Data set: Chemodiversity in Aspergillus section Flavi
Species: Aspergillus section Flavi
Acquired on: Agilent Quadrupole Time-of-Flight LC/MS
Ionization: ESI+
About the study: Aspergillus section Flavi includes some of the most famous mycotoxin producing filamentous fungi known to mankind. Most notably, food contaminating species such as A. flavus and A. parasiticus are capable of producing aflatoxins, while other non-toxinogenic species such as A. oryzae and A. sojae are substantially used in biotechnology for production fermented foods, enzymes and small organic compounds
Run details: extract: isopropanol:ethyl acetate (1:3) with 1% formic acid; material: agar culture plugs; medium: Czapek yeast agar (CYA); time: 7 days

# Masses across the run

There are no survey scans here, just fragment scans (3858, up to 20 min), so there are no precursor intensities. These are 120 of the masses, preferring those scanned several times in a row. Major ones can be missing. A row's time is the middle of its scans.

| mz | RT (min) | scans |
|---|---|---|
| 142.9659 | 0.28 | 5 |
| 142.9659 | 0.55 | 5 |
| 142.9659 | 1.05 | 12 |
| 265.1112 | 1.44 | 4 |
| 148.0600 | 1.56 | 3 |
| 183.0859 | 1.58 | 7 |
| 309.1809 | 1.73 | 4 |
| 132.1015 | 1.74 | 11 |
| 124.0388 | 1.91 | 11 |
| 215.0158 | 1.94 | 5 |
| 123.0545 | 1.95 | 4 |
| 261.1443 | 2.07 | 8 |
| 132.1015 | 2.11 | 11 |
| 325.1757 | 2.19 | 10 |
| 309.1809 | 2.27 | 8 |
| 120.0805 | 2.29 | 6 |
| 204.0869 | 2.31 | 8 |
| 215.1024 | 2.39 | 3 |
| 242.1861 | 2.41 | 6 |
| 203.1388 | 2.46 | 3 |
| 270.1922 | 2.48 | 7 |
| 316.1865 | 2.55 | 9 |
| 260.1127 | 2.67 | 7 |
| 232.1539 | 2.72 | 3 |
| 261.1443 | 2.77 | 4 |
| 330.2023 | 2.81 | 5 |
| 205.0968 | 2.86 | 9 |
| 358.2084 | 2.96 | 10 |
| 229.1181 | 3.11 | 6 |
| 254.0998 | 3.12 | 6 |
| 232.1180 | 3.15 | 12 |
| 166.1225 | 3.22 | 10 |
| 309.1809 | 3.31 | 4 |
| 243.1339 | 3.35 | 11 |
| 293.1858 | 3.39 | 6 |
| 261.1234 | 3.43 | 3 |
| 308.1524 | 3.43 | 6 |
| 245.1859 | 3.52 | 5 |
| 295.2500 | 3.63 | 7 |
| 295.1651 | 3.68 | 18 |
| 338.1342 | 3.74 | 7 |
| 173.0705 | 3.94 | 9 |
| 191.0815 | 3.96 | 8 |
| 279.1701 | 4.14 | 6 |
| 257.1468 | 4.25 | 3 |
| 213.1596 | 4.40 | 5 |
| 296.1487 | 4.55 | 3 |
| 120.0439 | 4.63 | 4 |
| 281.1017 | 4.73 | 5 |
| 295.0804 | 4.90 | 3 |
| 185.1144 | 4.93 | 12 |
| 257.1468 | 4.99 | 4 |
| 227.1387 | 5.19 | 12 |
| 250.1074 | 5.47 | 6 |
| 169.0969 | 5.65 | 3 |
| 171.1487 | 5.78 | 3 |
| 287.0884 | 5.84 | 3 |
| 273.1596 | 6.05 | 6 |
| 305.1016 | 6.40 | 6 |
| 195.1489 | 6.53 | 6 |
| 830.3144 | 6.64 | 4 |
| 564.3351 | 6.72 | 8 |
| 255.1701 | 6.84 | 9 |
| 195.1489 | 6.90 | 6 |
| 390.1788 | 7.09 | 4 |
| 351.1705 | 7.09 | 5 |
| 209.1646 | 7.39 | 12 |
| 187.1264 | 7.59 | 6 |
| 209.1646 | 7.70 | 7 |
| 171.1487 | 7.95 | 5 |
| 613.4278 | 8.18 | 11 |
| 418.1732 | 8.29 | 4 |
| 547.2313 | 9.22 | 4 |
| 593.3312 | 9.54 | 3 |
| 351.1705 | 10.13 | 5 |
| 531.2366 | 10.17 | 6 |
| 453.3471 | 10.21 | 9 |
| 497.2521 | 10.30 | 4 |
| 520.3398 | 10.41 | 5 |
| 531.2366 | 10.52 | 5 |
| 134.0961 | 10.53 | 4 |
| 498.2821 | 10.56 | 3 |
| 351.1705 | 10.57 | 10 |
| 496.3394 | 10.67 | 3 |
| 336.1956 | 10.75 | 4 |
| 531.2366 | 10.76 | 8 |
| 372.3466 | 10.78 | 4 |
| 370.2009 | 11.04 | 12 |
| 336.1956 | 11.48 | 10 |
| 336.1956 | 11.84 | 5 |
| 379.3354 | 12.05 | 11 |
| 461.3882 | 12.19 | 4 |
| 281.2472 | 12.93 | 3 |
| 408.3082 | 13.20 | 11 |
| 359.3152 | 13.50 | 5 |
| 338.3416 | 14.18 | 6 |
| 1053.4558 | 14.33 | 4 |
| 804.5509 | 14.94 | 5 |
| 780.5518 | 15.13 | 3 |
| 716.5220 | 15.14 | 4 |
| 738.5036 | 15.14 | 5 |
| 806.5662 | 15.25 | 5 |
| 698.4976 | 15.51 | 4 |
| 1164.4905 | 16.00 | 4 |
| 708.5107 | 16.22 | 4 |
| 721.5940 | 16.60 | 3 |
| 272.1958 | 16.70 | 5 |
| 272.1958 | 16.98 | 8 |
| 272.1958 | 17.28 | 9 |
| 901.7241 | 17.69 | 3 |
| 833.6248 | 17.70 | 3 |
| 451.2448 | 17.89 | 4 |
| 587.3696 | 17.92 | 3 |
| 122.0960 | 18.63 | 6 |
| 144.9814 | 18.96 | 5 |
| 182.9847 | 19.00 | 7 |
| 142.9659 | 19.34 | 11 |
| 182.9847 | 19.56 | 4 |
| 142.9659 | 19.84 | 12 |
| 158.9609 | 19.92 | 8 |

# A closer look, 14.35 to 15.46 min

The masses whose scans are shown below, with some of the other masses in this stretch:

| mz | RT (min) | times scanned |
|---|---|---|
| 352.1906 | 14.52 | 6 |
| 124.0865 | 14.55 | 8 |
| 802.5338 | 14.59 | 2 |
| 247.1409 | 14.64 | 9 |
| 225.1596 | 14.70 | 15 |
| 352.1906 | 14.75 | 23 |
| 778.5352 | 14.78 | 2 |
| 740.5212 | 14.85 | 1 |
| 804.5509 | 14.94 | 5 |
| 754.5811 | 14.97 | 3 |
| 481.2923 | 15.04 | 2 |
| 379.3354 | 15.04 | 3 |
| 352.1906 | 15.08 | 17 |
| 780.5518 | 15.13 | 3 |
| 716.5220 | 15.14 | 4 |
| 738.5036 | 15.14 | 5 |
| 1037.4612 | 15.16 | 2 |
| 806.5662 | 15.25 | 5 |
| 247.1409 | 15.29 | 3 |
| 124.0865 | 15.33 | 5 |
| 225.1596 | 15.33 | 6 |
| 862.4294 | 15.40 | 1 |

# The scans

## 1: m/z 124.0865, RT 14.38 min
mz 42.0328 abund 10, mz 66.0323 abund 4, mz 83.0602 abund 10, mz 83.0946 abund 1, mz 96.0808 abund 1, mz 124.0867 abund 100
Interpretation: Composition C6H10N3+; not identified further.
Peak assignments:
  42.0328: C2H4N+ (C4H6N2 lost)
  83.0602: C4H7N2+ (C2H3N lost)
  124.0867: C6H10N3+ precursor

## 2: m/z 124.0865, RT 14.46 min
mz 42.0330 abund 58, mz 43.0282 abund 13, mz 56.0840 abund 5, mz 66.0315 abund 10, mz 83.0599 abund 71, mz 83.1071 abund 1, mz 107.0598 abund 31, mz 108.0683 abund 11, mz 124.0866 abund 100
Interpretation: Composition C6H10N3+; not identified further.
Peak assignments:
  42.0330: C2H4N+ (C4H6N2 lost)
  83.0599: C4H7N2+ (C2H3N lost)
  107.0598: C6H7N2+ (NH3 lost)
  108.0683: C6H8N2+•
  124.0866: C6H10N3+ precursor

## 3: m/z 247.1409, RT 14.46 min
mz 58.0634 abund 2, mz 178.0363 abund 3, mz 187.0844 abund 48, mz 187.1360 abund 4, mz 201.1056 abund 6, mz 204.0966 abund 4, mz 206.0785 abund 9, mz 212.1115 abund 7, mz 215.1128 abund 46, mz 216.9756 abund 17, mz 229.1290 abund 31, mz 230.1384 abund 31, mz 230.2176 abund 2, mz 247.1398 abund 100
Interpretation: Composition C12H20N2NaO2+; not identified further. Another ion of the same compound would help confirm this.

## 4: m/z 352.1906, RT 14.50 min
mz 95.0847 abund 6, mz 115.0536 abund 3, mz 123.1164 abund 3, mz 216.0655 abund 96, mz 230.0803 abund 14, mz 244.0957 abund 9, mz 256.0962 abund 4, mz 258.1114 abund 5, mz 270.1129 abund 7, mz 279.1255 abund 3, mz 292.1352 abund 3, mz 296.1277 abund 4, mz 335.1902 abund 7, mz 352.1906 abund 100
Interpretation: Composition C22H26NO3+; not identified further.
Peak assignments:
  95.0847: C7H11+
  216.0655: C12H10NO3+
  230.0803: C13H12NO3+
  244.0957: C14H14NO3+
  256.0962: C15H14NO3+ (C7H12 lost)
  258.1114: C15H16NO3+ (C7H10 lost)
  270.1129: C16H16NO3+ (C6H10 lost)
  352.1906: C22H26NO3+ precursor

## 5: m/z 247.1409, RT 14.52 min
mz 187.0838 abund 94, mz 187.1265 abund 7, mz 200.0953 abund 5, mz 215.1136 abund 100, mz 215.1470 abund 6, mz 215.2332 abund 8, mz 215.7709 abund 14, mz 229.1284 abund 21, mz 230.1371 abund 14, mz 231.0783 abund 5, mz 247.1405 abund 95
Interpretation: Composition C12H20N2NaO2+; not identified further. Likely class: Diazines. Another ion of the same compound would help confirm this.
Peak assignments:
  187.0838: C9H12N2NaO+ (C3H8O lost)
  215.1136: C11H16N2NaO+ (CH4O lost)
  230.1371: C12H19N2NaO+•
  247.1405: C12H20N2NaO2+ precursor

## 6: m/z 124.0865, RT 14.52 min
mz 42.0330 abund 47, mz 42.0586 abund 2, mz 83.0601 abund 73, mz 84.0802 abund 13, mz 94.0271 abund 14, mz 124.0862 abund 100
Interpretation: Composition C6H10N3+; not identified further. Likely class: Organonitrogen compounds.
Peak assignments:
  42.0330: C2H4N+ (C4H6N2 lost)
  83.0601: C4H7N2+ (C2H3N lost)
  84.0802: C5H10N+ (CN2 lost)
  124.0862: C6H10N3+ precursor

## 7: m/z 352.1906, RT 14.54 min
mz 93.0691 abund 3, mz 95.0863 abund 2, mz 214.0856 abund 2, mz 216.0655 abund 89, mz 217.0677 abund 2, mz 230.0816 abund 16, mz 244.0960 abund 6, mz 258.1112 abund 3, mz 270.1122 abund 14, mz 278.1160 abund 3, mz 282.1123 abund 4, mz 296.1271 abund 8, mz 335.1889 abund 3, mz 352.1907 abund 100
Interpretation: Composition C22H26NO3+; not identified further.
Peak assignments:
  216.0655: C12H10NO3+
  230.0816: C13H12NO3+
  244.0960: C14H14NO3+
  270.1122: C16H16NO3+ (C6H10 lost)
  282.1123: C17H16NO3+ (C5H10 lost)
  296.1271: C18H18NO3+ (C4H8 lost)
  352.1907: C22H26NO3+ precursor

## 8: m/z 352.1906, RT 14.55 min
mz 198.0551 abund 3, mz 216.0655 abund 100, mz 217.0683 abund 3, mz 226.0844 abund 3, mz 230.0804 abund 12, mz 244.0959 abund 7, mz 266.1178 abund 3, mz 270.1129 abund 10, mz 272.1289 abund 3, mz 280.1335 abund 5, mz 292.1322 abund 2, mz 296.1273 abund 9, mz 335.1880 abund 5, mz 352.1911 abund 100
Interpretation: Composition C22H26NO3+; not identified further.
Peak assignments:
  216.0655: C12H10NO3+
  230.0804: C13H12NO3+
  244.0959: C14H14NO3+
  270.1129: C16H16NO3+ (C6H10 lost)
  280.1335: C18H18NO2+ (C4H8O lost)
  296.1273: C18H18NO3+ (C4H8 lost)
  352.1911: C22H26NO3+ precursor

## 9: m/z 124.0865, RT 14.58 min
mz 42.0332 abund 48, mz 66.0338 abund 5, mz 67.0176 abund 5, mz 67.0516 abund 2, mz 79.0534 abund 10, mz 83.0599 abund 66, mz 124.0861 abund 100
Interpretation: Composition C6H10N3+; not identified further.
Peak assignments:
  42.0332: C2H4N+ (C4H6N2 lost)
  66.0338: C4H4N+ (C2H6N2 lost)
  83.0599: C4H7N2+ (C2H3N lost)
  124.0861: C6H10N3+ precursor

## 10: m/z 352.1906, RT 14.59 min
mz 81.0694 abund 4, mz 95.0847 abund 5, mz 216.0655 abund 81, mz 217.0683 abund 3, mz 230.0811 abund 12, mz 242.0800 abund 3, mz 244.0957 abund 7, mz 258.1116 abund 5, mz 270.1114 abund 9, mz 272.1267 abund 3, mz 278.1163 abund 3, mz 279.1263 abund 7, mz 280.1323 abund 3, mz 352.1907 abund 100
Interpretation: Composition C22H26NO3+; not identified further.
Peak assignments:
  81.0694: C6H9+
  95.0847: C7H11+
  216.0655: C12H10NO3+
  230.0811: C13H12NO3+
  244.0957: C14H14NO3+
  258.1116: C15H16NO3+ (C7H10 lost)
  270.1114: C16H16NO3+ (C6H10 lost)
  352.1907: C22H26NO3+ precursor

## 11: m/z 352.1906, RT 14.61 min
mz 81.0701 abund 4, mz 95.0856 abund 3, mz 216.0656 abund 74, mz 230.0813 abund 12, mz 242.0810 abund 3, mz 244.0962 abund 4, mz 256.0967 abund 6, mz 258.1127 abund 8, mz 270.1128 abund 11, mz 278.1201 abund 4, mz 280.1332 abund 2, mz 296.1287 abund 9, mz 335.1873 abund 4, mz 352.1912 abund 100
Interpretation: Composition C22H26NO3+; not identified further.
Peak assignments:
  81.0701: C6H9+
  95.0856: C7H11+
  216.0656: C12H10NO3+
  230.0813: C13H12NO3+
  242.0810: C14H12NO3+
  244.0962: C14H14NO3+
  256.0967: C15H14NO3+ (C7H12 lost)
  258.1127: C15H16NO3+ (C7H10 lost)
  270.1128: C16H16NO3+ (C6H10 lost)
  296.1287: C18H18NO3+ (C4H8 lost)
  352.1912: C22H26NO3+ precursor

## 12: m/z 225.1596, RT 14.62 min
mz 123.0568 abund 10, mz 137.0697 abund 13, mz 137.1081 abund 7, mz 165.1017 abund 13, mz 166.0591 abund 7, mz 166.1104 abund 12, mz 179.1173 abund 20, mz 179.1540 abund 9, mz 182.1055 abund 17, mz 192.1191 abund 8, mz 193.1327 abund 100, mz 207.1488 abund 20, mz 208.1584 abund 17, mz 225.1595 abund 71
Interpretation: Composition C12H21N2O2+; not identified further. Likely class: Diazines.
Peak assignments:
  137.0697: C7H9N2O+ (C5H12O lost)
  165.1017: C9H13N2O+ (C3H8O lost)
  166.1104: C9H14N2O+•
  179.1173: C10H15N2O+ (C2H6O lost)
  179.1540: C11H19N2+ (CH2O2 lost)
  182.1055: C9H14N2O2+•
  193.1327: C11H17N2O+ (CH4O lost)
  207.1488: C12H19N2O+ (H2O lost)
  225.1595: C12H21N2O2+ precursor

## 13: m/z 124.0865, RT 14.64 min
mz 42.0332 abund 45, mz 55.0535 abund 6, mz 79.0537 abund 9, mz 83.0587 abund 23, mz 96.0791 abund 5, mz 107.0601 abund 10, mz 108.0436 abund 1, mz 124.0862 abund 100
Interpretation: Composition C6H10N3+; not identified further.
Peak assignments:
  42.0332: C2H4N+ (C4H6N2 lost)
  55.0535: C4H7+ (C2H3N3 lost)
  107.0601: C6H7N2+ (NH3 lost)
  124.0862: C6H10N3+ precursor

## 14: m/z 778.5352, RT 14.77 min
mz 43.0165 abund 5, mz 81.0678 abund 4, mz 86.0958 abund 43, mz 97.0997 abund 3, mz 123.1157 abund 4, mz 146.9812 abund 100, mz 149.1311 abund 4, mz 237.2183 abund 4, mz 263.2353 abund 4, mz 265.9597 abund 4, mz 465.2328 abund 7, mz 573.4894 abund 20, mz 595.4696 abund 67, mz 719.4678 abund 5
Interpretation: Ion C42H78NNaO8P+, likely [M+Na]+ of C42H78NO8P; structure open. Likely class: Glycerophospholipids.
Peak assignments:
  86.0958: C5H12N+
  123.1157: C9H15+
  146.9812: C2H5NaO4P+

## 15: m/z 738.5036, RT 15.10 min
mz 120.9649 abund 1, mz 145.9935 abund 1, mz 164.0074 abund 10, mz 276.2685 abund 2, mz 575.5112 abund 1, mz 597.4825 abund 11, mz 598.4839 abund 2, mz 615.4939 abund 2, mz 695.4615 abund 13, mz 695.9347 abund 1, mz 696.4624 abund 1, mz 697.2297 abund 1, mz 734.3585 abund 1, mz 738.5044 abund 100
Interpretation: Ion C39H74NNaO8P+, likely [M+Na]+ of C39H74NO8P; structure open. Likely class: Glycerophospholipids.
Peak assignments:
  164.0074: C2H8NNaO4P+
  276.2685: C19H34N+
  597.4825: C37H66NaO4+
  615.4939: C37H68NaO5+
  695.4615: C37H69NaO8P+ (C2H5N lost)
  738.5044: C39H74NNaO8P+ precursor

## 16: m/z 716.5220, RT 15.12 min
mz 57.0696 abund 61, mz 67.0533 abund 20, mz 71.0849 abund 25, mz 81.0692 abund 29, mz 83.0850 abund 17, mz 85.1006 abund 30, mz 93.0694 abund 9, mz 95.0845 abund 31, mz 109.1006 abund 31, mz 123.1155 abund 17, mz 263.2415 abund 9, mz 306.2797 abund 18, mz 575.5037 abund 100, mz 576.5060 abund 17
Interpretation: Elutes with scan 15, and the two masses fit one molecule, C39H74NO8P, as [M+Na]+ there and [M+H]+ here. Lipid: PE 34:2 (C39H74NO8P, [M+H]+).
Peak assignments:
  57.0696: C4H9+
  67.0533: C5H7+
  71.0849: C5H11+
  81.0692: C6H9+
  83.0850: C6H11+
  85.1006: C6H13+
  93.0694: C7H9+
  95.0845: C7H11+
  109.1006: C8H13+
  123.1155: C9H15+
  306.2797: C20H36NO+
  575.5037: C37H67O4+

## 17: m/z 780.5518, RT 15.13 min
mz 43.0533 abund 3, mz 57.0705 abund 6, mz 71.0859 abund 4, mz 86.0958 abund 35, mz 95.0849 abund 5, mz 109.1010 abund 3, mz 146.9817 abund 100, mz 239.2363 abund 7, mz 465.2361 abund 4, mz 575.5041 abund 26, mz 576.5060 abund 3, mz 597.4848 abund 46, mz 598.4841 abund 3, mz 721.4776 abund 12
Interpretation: Ion C42H80NNaO8P+, likely [M+Na]+ of C42H80NO8P; structure open. Likely class: Glycerophospholipids.
Peak assignments:
  57.0705: C4H9+
  71.0859: C5H11+
  86.0958: C5H12N+
  95.0849: C7H11+
  146.9817: C2H5NaO4P+
  239.2363: C16H31O+
  465.2361: C23H39NaO6P+
  575.5041: C37H67O4+
  721.4776: C39H71NaO8P+ (C3H9N lost)

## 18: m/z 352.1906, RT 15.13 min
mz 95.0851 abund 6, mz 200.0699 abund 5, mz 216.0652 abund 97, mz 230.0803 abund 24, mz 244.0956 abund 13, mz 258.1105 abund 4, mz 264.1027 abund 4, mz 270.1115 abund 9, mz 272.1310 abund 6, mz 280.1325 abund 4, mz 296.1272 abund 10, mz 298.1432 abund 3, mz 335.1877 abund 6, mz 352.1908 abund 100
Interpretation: Composition C22H26NO3+; not identified further.
Peak assignments:
  95.0851: C7H11+
  200.0699: C12H10NO2+
  216.0652: C12H10NO3+
  230.0803: C13H12NO3+
  244.0956: C14H14NO3+
  258.1105: C15H16NO3+ (C7H10 lost)
  270.1115: C16H16NO3+ (C6H10 lost)
  280.1325: C18H18NO2+ (C4H8O lost)
  296.1272: C18H18NO3+ (C4H8 lost)
  352.1908: C22H26NO3+ precursor

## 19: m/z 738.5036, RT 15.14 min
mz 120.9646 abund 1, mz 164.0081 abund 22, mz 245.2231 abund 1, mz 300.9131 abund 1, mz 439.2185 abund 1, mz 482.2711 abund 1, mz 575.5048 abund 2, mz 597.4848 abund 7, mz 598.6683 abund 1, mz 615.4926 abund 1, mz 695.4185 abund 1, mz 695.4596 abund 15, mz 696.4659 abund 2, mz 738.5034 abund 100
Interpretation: Elutes with scan 16, and together they fit one molecule, C39H74NO8P, as [M+H]+ there and [M+Na]+ here. The ion is then C39H74NNaO8P+.
Peak assignments:
  164.0081: C2H8NNaO4P+
  439.2185: C21H37NaO6P+
  575.5048: C37H67O4+
  615.4926: C37H68NaO5+
  695.4596: C37H69NaO8P+ (C2H5N lost)
  738.5034: C39H74NNaO8P+ precursor

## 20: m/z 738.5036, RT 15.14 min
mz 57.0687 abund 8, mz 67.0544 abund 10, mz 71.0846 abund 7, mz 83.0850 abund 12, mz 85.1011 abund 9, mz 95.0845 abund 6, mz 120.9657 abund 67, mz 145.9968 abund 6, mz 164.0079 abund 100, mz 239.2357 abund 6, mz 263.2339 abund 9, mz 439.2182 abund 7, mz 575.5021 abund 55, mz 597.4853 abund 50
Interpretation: Elutes with scan 16, and together they fit one molecule, C39H74NO8P, as [M+H]+ there and [M+Na]+ here. So this ion is probably C39H74NNaO8P+.
Peak assignments:
  67.0544: C5H7+
  71.0846: C5H11+
  83.0850: C6H11+
  85.1011: C6H13+
  95.0845: C7H11+
  145.9968: C2H6NNaO3P+
  164.0079: C2H8NNaO4P+
  239.2357: C16H31O+
  263.2339: C16H32NaO+
  439.2182: C21H37NaO6P+

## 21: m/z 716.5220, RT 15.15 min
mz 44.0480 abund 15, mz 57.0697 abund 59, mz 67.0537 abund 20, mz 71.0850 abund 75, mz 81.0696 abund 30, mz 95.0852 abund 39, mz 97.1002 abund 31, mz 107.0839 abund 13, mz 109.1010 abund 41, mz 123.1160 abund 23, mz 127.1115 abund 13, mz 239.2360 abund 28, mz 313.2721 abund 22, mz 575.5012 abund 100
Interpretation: Appears at about the same time as scan 15, and the two masses fit one molecule, C39H74NO8P, as [M+Na]+ there and [M+H]+ here. [M+H]+ of PE 34:2, C39H74NO8P (rule-based lipid annotation).
Peak assignments:
  57.0697: C4H9+
  67.0537: C5H7+
  71.0850: C5H11+
  81.0696: C6H9+
  95.0852: C7H11+
  97.1002: C7H13+
  109.1010: C8H13+
  123.1160: C9H15+
  127.1115: C8H15O+
  239.2360: C16H31O+
  313.2721: C19H37O3+
  575.5012: C37H67O4+

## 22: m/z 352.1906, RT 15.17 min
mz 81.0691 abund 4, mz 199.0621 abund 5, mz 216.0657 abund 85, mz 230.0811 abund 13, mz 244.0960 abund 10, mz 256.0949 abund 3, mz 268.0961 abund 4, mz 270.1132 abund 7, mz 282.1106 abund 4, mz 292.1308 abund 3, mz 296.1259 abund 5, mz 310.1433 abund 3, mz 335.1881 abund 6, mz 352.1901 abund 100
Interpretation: Composition C22H26NO3+; not identified further.
Peak assignments:
  81.0691: C6H9+
  216.0657: C12H10NO3+
  230.0811: C13H12NO3+
  244.0960: C14H14NO3+
  268.0961: C16H14NO3+ (C6H12 lost)
  270.1132: C16H16NO3+ (C6H10 lost)
  282.1106: C17H16NO3+ (C5H10 lost)
  296.1259: C18H18NO3+ (C4H8 lost)
  352.1901: C22H26NO3+ precursor

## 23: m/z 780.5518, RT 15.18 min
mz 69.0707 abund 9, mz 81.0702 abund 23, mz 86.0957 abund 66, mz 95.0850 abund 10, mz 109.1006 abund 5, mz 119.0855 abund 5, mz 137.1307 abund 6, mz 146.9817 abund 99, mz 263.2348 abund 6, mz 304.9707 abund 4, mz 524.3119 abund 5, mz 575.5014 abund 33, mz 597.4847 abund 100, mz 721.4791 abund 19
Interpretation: Ion C42H80NNaO8P+, likely [M+Na]+ of C42H80NO8P; structure open. Likely class: Glycerophospholipids.
Peak assignments:
  69.0707: C5H9+
  81.0702: C6H9+
  86.0957: C5H12N+
  95.0850: C7H11+
  109.1006: C8H13+
  119.0855: C9H11+
  146.9817: C2H5NaO4P+
  524.3119: C26H48NNaO6P+
  721.4791: C39H71NaO8P+ (C3H9N lost)

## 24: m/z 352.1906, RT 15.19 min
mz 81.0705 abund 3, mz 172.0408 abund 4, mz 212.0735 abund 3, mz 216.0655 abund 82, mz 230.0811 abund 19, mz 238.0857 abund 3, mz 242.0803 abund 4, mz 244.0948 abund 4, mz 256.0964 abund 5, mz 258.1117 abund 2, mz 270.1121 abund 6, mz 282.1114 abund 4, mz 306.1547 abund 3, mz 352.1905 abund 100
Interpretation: Composition C22H26NO3+; not identified further.
Peak assignments:
  216.0655: C12H10NO3+
  230.0811: C13H12NO3+
  242.0803: C14H12NO3+
  244.0948: C14H14NO3+
  256.0964: C15H14NO3+ (C7H12 lost)
  270.1121: C16H16NO3+ (C6H10 lost)
  282.1114: C17H16NO3+ (C5H10 lost)
  352.1905: C22H26NO3+ precursor

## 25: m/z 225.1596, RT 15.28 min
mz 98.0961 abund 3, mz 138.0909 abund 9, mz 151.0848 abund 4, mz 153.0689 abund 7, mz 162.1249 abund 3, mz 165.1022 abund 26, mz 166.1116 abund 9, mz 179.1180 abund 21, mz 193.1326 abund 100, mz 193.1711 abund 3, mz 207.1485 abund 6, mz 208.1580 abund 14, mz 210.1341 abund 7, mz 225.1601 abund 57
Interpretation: Composition C12H21N2O2+; not identified further. Likely class: Diazines.
Peak assignments:
  138.0909: C8H12NO+ (C4H9NO lost)
  165.1022: C9H13N2O+ (C3H8O lost)
  179.1180: C10H15N2O+ (C2H6O lost)
  193.1326: C11H17N2O+ (CH4O lost)
  207.1485: C12H19N2O+ (H2O lost)
  225.1601: C12H21N2O2+ precursor

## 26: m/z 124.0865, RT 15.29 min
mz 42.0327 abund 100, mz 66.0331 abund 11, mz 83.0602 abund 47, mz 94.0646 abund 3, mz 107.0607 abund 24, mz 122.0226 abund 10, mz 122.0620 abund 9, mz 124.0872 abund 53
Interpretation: Composition C6H10N3+; not identified further.
Peak assignments:
  42.0327: C2H4N+ (C4H6N2 lost)
  66.0331: C4H4N+ (C2H6N2 lost)
  83.0602: C4H7N2+ (C2H3N lost)
  107.0607: C6H7N2+ (NH3 lost)
  124.0872: C6H10N3+ precursor

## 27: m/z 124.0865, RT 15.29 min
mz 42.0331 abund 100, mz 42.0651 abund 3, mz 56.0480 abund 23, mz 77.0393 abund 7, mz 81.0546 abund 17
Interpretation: Ion C6H10N3+, likely [M+H]+ of C6H9N3; structure open.
Peak assignments:
  42.0331: C2H4N+ (C4H6N2 lost)

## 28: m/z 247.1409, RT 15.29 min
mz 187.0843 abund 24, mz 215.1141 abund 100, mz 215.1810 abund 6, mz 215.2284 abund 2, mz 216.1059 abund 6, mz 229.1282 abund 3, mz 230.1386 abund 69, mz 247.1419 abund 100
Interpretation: Composition C12H20N2NaO2+; not identified further. Another ion of the same compound would help confirm this.
Peak assignments:
  187.0843: C9H12N2NaO+ (C3H8O lost)
  215.1141: C11H16N2NaO+ (CH4O lost)
  230.1386: C12H19N2NaO+•
  247.1419: C12H20N2NaO2+ precursor

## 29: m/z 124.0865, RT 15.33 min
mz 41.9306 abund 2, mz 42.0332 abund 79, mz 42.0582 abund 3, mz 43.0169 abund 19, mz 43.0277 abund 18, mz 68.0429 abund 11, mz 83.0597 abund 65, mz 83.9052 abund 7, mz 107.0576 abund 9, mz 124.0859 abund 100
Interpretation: Composition C6H10N3+; not identified further.
Peak assignments:
  42.0332: C2H4N+ (C4H6N2 lost)
  83.0597: C4H7N2+ (C2H3N lost)
  124.0859: C6H10N3+ precursor

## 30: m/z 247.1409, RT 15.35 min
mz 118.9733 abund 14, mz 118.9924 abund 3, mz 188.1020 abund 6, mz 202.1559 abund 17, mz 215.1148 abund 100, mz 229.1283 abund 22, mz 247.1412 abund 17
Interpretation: Composition C12H20N2NaO2+; not identified further. Likely class: Diazines. Another ion of the same compound would help confirm this.
Peak assignments:
  215.1148: C11H16N2NaO+ (CH4O lost)
  247.1412: C12H20N2NaO2+ precursor

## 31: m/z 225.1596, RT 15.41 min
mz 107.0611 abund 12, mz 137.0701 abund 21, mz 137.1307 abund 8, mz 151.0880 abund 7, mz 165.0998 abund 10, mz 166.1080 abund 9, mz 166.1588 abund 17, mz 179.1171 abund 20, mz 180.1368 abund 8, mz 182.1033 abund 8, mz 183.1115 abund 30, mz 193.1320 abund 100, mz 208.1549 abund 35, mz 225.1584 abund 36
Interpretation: Composition C12H21N2O2+; not identified further. Likely class: Diazines.
Peak assignments:
  107.0611: C6H7N2+
  137.0701: C7H9N2O+ (C5H12O lost)
  166.1588: C11H20N+ (CHNO2 lost)
  179.1171: C10H15N2O+ (C2H6O lost)
  180.1368: C11H18NO+ (CH3NO lost)
  183.1115: C9H15N2O2+ (C3H6 lost)
  193.1320: C11H17N2O+ (CH4O lost)
  225.1584: C12H21N2O2+ precursor

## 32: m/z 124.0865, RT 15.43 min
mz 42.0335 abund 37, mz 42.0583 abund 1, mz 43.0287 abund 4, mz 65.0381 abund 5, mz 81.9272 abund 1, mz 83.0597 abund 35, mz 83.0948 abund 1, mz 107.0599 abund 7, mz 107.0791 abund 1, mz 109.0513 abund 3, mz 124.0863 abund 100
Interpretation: Composition C6H10N3+; not identified further.
Peak assignments:
  42.0335: C2H4N+ (C4H6N2 lost)
  65.0381: C5H5+ (CH5N3 lost)
  83.0597: C4H7N2+ (C2H3N lost)
  107.0599: C6H7N2+ (NH3 lost)
  124.0863: C6H10N3+ precursor

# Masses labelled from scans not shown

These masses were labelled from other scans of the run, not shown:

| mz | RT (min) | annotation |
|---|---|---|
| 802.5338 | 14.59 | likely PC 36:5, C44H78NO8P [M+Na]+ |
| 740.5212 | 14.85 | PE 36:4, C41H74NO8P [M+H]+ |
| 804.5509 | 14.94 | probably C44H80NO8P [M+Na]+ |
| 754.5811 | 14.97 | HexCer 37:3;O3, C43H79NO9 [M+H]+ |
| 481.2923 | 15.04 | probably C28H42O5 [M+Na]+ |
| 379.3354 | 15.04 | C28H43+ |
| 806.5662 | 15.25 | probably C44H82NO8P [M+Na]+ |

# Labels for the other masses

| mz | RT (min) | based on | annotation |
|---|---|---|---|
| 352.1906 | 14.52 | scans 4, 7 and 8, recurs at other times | C22H26NO3+ (perhaps background, or a peak's tail) |
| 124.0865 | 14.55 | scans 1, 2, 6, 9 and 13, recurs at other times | C6H10N3+ (perhaps background, or a peak's tail) |
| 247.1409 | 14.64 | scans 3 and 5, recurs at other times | probably C12H20N2NaO2+ (perhaps background, or a peak's tail) |
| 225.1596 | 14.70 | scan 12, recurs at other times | C12H21N2O2+ (perhaps background, or a peak's tail) |
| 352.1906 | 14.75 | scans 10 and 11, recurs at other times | C22H26NO3+ (perhaps background, or a peak's tail) |
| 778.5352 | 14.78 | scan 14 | probably C42H78NO8P [M+Na]+ |
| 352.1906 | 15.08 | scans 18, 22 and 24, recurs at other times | C22H26NO3+ (perhaps background, or a peak's tail) |
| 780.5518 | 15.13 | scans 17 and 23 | probably C42H80NO8P [M+Na]+ |
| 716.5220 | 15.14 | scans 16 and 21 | PE 34:2, C39H74NO8P [M+H]+ |
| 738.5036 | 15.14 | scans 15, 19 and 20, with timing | probably [M+Na]+ of the molecule that gives 716.5220 (PE 34:2) |
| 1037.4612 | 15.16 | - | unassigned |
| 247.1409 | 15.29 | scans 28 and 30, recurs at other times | probably C12H20N2NaO2+ (perhaps background, or a peak's tail) |
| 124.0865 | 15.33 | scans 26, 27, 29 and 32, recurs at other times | probably C6H9N3 [M+H]+ (perhaps background, or a peak's tail) |
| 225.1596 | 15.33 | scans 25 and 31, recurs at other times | C12H21N2O2+ (perhaps background, or a peak's tail) |
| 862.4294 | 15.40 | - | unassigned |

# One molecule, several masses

- At 15.14 min, 2 masses probably come from one molecule, PE 34:2 (C39H74NO8P): 716.5220 [M+H]+ and 738.5036 [M+Na]+.